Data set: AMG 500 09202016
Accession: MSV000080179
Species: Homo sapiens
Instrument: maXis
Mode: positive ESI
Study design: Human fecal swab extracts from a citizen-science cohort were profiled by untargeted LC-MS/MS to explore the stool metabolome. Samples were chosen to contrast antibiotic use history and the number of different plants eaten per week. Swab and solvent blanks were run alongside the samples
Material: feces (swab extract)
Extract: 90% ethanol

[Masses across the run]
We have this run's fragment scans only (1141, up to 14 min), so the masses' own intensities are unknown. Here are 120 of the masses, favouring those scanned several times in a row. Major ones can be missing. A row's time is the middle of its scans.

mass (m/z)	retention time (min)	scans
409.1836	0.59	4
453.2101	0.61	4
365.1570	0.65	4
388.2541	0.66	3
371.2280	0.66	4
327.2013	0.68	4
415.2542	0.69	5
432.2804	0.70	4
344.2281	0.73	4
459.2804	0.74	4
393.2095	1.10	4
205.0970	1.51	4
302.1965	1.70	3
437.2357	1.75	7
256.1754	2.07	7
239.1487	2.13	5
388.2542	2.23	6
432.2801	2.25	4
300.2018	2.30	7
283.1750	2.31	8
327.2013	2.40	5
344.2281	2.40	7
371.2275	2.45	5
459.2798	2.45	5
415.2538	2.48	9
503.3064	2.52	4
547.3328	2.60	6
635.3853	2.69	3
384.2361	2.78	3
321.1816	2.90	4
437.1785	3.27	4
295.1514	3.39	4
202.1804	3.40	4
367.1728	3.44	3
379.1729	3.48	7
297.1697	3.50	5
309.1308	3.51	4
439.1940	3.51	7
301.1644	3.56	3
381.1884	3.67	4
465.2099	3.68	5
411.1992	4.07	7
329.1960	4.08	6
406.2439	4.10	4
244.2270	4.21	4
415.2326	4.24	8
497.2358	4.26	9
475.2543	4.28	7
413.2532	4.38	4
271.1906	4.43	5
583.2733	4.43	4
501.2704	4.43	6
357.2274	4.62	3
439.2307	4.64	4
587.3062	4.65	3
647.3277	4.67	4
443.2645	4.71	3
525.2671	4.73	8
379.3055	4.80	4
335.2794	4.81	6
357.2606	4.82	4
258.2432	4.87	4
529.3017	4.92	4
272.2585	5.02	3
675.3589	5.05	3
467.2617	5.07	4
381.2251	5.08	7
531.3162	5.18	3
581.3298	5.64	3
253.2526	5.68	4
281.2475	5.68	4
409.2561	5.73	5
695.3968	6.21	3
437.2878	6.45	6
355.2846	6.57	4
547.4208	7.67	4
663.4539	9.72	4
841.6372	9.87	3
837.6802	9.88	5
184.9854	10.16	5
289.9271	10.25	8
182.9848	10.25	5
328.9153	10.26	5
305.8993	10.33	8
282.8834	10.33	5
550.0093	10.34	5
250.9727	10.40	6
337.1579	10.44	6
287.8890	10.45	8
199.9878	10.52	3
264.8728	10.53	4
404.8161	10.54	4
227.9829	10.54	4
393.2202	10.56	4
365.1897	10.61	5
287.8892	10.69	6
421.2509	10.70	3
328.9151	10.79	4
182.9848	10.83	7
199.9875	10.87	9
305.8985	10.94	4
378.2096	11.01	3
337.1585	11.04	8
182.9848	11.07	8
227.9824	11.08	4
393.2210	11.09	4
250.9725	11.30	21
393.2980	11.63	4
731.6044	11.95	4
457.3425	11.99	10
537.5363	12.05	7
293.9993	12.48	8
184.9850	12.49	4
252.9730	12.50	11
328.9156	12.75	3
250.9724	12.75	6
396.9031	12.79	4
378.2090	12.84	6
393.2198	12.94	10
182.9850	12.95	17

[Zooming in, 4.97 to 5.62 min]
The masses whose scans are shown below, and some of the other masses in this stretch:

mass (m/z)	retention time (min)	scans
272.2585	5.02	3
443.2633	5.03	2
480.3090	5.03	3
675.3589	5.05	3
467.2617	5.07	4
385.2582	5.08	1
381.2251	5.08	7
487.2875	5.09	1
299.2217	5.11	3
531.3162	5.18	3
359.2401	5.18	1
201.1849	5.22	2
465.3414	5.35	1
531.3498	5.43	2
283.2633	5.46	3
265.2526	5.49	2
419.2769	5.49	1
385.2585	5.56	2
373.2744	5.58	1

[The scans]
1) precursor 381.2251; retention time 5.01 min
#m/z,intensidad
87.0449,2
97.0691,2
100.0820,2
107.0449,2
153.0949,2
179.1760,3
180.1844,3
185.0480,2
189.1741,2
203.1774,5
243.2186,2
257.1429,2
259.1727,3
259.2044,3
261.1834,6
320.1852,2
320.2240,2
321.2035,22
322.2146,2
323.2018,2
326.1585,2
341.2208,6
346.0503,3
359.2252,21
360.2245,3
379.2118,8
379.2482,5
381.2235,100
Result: Composition C19H34NaO6+; not identified further. A better scan would help confirm this.

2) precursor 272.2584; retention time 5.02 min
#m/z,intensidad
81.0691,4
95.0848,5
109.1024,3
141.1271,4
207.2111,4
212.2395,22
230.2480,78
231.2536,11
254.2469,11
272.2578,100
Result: Tentatively N-dodecyl-N-(2-hydroxyethyl)acetamide, CCCCCCCCCCCCN(CCO)C(C)=O or a related isomer (C16H33NO2, [M+H]+). Confidence 0.67. Likely class: Carboxylic acids and derivatives.
Assigned peaks:
m/z 272.2578 C16H34NO2+ precursor
m/z 254.2469 C16H32NO+ (loss of H2O)
m/z 230.2480 C14H32NO+ (loss of C2H2O)
m/z 207.2111 C15H27+
m/z 141.1271 C9H17O+
m/z 95.0848 C7H11+
m/z 81.0691 C6H9+

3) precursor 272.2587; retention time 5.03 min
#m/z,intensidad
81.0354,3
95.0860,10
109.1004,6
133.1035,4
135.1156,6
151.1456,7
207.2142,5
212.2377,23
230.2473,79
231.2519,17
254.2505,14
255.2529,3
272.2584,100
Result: Composition C16H34NO2+; not identified further. A better scan would help confirm this. Confidence 0.95.
Assigned peaks:
m/z 272.2584 C16H34NO2+ precursor
m/z 230.2473 C14H32NO+ (loss of C2H2O)
m/z 212.2377 C14H30N+ (loss of C2H4O2)
m/z 135.1156 C10H15+
m/z 109.1004 C8H13+
m/z 95.0860 C7H11+

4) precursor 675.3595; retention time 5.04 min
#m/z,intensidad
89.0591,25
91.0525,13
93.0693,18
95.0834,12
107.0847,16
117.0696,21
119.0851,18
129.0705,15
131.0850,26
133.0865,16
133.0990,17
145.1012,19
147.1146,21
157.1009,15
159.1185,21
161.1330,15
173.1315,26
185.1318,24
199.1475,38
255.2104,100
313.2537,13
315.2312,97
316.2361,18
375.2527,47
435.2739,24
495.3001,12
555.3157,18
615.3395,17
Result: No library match. Formula: undetermined. Small ions: 173.1315 C13H17+, 157.1009 C12H13+, 145.1012 C11H13+, 131.0850 C10H11+, 119.0851 C9H11+, 117.0696 C9H9+, 107.0847 C8H11+, 93.0693 C7H9+, 89.0591 C4H9O2+.

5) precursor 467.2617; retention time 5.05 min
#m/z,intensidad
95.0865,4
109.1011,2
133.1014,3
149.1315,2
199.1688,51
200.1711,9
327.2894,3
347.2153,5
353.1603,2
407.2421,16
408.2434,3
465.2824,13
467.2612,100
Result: C23H40NaO8+; most likely C23H40O8 as [M+Na]+. No structure assigned. Confidence 0.84.
Assigned peaks:
m/z 467.2612 C23H40NaO8+ precursor
m/z 407.2421 C23H35O6+
m/z 327.2894 C20H39O3+
m/z 199.1688 C12H23O2+
m/z 149.1315 C11H17+
m/z 133.1014 C10H13+
m/z 109.1011 C8H13+

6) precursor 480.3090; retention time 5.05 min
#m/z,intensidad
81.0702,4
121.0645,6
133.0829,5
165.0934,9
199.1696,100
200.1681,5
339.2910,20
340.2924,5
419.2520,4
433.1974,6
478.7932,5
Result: Tentative composition C23H47NO7P+. Confidence 0.59. Likely class: Glycerophospholipids.
Assigned peaks:
m/z 419.2520 C21H40O6P+ (loss of C2H7NO)
m/z 199.1696 C12H23O2+
m/z 121.0645 C8H9O+
m/z 81.0702 C6H9+

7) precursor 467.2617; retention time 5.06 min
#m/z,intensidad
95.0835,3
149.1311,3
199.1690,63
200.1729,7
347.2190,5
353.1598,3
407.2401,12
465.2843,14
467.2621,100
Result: C23H40NaO8+; most likely C23H40O8 as [M+Na]+. No structure assigned. Confidence 0.84.
Assigned peaks:
m/z 467.2621 C23H40NaO8+ precursor
m/z 199.1690 C12H23O2+
m/z 149.1311 C11H17+

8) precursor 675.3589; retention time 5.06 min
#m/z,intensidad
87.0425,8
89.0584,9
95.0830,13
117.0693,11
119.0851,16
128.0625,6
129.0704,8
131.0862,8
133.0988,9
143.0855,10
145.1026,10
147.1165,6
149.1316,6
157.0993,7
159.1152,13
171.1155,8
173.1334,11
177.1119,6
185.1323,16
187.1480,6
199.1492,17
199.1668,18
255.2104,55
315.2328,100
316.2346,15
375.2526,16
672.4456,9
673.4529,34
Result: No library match. Formula: undetermined. Small ions: 171.1155 C13H15+, 149.1316 C11H17+, 147.1165 C11H15+, 143.0855 C11H11+, 129.0704 C10H9+, 119.0851 C9H11+, 117.0693 C9H9+, 89.0584 C4H9O2+.

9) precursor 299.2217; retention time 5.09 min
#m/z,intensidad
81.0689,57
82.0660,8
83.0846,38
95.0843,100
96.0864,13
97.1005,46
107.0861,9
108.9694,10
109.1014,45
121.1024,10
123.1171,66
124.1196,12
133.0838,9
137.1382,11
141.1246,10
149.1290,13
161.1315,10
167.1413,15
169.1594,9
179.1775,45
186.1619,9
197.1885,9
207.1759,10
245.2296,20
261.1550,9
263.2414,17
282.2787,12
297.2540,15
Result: Tentative composition C17H31O4+. Confidence 0.83.
Assigned peaks:
m/z 197.1885 C13H25O+
m/z 179.1775 C13H23+
m/z 167.1413 C11H19O+
m/z 161.1315 C12H17+
m/z 123.1171 C9H15+
m/z 109.1014 C8H13+
m/z 107.0861 C8H11+
m/z 97.1005 C7H13+
m/z 95.0843 C7H11+
m/z 83.0846 C6H11+
m/z 81.0689 C6H9+

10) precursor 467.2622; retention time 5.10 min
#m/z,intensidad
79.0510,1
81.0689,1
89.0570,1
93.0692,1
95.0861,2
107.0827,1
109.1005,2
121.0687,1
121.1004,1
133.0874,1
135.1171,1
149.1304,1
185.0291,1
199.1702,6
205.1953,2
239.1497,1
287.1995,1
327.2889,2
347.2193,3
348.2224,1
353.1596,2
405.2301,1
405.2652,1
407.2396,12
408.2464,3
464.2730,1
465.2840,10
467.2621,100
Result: C23H40NaO8+; most likely C23H40O8 as [M+Na]+. No structure assigned. Confidence 0.84.
Assigned peaks:
m/z 467.2621 C23H40NaO8+ precursor
m/z 407.2396 C21H36NaO6+ (loss of C2H4O2)
m/z 327.2889 C20H39O3+
m/z 205.1953 C15H25+
m/z 185.0291 C4H9O8+
m/z 135.1171 C10H15+
m/z 121.1004 C9H13+
m/z 109.1005 C8H13+
m/z 95.0861 C7H11+
m/z 93.0692 C7H9+
m/z 81.0689 C6H9+

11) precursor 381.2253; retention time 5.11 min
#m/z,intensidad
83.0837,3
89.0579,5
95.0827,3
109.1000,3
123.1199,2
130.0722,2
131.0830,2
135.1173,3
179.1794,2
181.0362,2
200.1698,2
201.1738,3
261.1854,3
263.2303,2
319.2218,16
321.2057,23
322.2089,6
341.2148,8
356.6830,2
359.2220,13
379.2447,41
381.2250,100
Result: Composition C19H34NaO6+; not identified further. A better scan would help confirm this.

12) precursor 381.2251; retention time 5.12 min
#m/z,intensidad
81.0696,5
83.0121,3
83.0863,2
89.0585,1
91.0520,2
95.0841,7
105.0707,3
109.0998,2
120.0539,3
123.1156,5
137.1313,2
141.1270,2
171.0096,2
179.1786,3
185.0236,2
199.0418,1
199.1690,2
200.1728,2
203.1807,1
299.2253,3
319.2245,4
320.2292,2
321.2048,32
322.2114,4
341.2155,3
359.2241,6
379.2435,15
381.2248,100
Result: C19H34NaO6+; most likely C19H34O6 as [M+Na]+. No structure assigned. A better scan would help confirm this. Confidence 0.93.
Assigned peaks:
m/z 381.2248 C19H34NaO6+ precursor
m/z 321.2048 C19H29O4+
m/z 319.2245 C18H32NaO3+ (loss of CH2O3)
m/z 199.1690 C12H23O2+
m/z 179.1786 C13H23+
m/z 141.1270 C9H17O+
m/z 137.1313 C10H17+
m/z 123.1156 C9H15+
m/z 109.0998 C8H13+
m/z 95.0841 C7H11+
m/z 89.0585 C4H9O2+
m/z 83.0121 C4H3O2+
m/z 81.0696 C6H9+

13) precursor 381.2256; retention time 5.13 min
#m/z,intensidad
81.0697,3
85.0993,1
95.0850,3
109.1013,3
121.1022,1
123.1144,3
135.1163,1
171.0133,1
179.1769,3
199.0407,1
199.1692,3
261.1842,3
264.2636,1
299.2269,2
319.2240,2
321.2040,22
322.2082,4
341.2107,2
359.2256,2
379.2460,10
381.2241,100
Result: Tentative composition C19H34NaO6+. A better scan would help confirm this. Confidence 0.78.
Assigned peaks:
m/z 381.2241 C19H34NaO6+ precursor
m/z 319.2240 C18H32NaO3+ (loss of CH2O3)
m/z 261.1842 C17H25O2+
m/z 199.1692 C12H23O2+
m/z 135.1163 C10H15+
m/z 109.1013 C8H13+
m/z 95.0850 C7H11+
m/z 81.0697 C6H9+

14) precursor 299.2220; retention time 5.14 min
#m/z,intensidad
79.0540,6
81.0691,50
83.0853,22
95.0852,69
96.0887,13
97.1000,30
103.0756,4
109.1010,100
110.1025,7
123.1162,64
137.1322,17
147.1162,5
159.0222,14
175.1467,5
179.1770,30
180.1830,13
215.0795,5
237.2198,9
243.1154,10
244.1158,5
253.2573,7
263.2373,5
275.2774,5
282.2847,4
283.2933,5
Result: C17H31O4+; most likely C17H30O4 as [M+H]+. No structure assigned. Confidence 0.80.
Assigned peaks:
m/z 237.2198 C16H29O+ (loss of CH2O3)
m/z 147.1162 C11H15+
m/z 137.1322 C10H17+
m/z 123.1162 C9H15+
m/z 109.1010 C8H13+
m/z 103.0756 C5H11O2+
m/z 97.1000 C7H13+
m/z 95.0852 C7H11+
m/z 83.0853 C6H11+
m/z 81.0691 C6H9+
m/z 79.0540 C6H7+

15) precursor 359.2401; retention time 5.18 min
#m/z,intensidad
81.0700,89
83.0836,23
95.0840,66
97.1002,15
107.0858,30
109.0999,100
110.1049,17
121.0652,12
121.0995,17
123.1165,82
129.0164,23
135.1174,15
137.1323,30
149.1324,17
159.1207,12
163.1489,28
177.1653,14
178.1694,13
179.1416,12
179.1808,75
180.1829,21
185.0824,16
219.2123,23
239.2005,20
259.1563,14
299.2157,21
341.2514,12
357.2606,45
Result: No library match. Formula: undetermined. Small ions: 149.1324 C11H17+, 137.1323 C10H17+, 123.1165 C9H15+, 121.0652 C8H9O+, 107.0858 C8H11+, 97.1002 C7H13+, 81.0700 C6H9+.

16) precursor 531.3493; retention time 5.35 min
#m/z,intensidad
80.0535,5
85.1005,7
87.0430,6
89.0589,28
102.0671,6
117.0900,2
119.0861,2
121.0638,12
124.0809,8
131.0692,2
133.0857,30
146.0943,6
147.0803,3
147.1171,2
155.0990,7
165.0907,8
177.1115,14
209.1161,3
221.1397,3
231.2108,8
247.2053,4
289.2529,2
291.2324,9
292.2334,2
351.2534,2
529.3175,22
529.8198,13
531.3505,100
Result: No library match. Formula: undetermined. Small ions: 147.1171 C11H15+, 133.0857 C6H13O3+, 119.0861 C9H11+, 89.0589 C4H9O2+, 87.0430 C4H7O2+, 85.1005 C6H13+.

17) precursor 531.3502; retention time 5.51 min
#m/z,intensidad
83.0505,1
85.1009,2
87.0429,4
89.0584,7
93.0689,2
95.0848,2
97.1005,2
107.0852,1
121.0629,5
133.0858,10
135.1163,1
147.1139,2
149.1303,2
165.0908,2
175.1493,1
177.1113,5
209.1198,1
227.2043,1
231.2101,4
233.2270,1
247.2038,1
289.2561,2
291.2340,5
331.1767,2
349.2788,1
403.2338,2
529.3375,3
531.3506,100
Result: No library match. Formula: undetermined. Small ions: 135.1163 C10H15+, 133.0858 C6H13O3+, 107.0852 C8H11+, 97.1005 C7H13+, 95.0848 C7H11+, 93.0689 C7H9+, 89.0584 C4H9O2+, 87.0429 C4H7O2+, 85.1009 C6H13+.

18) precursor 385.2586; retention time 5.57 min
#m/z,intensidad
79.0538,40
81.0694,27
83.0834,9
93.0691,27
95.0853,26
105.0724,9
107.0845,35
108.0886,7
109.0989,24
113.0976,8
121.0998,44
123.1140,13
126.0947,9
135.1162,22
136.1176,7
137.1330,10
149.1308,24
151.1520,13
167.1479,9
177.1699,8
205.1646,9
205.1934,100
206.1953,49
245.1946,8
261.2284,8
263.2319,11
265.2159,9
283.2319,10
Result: C21H37O6+; most likely C21H36O6 as [M+H]+. No structure assigned. Confidence 0.83.
Assigned peaks:
m/z 265.2159 C17H29O2+
m/z 205.1934 C15H25+
m/z 149.1308 C11H17+
m/z 135.1162 C10H15+
m/z 121.0998 C9H13+
m/z 107.0845 C8H11+
m/z 95.0853 C7H11+
m/z 93.0691 C7H9+
m/z 81.0694 C6H9+
m/z 79.0538 C6H7+

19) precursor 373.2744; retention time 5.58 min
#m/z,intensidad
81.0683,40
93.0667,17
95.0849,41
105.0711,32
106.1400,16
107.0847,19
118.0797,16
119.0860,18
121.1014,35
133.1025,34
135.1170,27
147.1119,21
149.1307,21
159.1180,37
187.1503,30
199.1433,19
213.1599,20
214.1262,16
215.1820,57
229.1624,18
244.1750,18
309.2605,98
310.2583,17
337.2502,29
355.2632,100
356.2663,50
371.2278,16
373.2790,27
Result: Composition C24H37O3+; not identified further.

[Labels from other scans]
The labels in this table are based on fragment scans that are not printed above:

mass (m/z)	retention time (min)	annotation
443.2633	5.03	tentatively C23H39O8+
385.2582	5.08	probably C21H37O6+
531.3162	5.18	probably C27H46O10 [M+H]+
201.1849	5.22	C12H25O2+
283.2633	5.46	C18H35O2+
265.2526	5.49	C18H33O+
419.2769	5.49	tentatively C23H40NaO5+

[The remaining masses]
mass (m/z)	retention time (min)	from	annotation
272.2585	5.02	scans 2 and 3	tentatively N-dodecyl-N-(2-hydroxyethyl)acetamide or an isomer, C16H33NO2 [M+H]+, usually a lab contaminant
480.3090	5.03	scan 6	tentatively C23H47NO7P+
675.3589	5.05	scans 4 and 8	unassigned
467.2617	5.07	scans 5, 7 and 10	probably C23H40O8 [M+Na]+
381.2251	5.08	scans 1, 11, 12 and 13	probably C19H34O6 [M+Na]+
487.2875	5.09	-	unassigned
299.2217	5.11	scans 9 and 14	probably C17H30O4 [M+H]+
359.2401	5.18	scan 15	unassigned
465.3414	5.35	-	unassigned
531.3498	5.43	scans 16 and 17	unassigned
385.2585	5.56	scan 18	probably C21H36O6 [M+H]+
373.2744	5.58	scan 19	probably C24H37O3+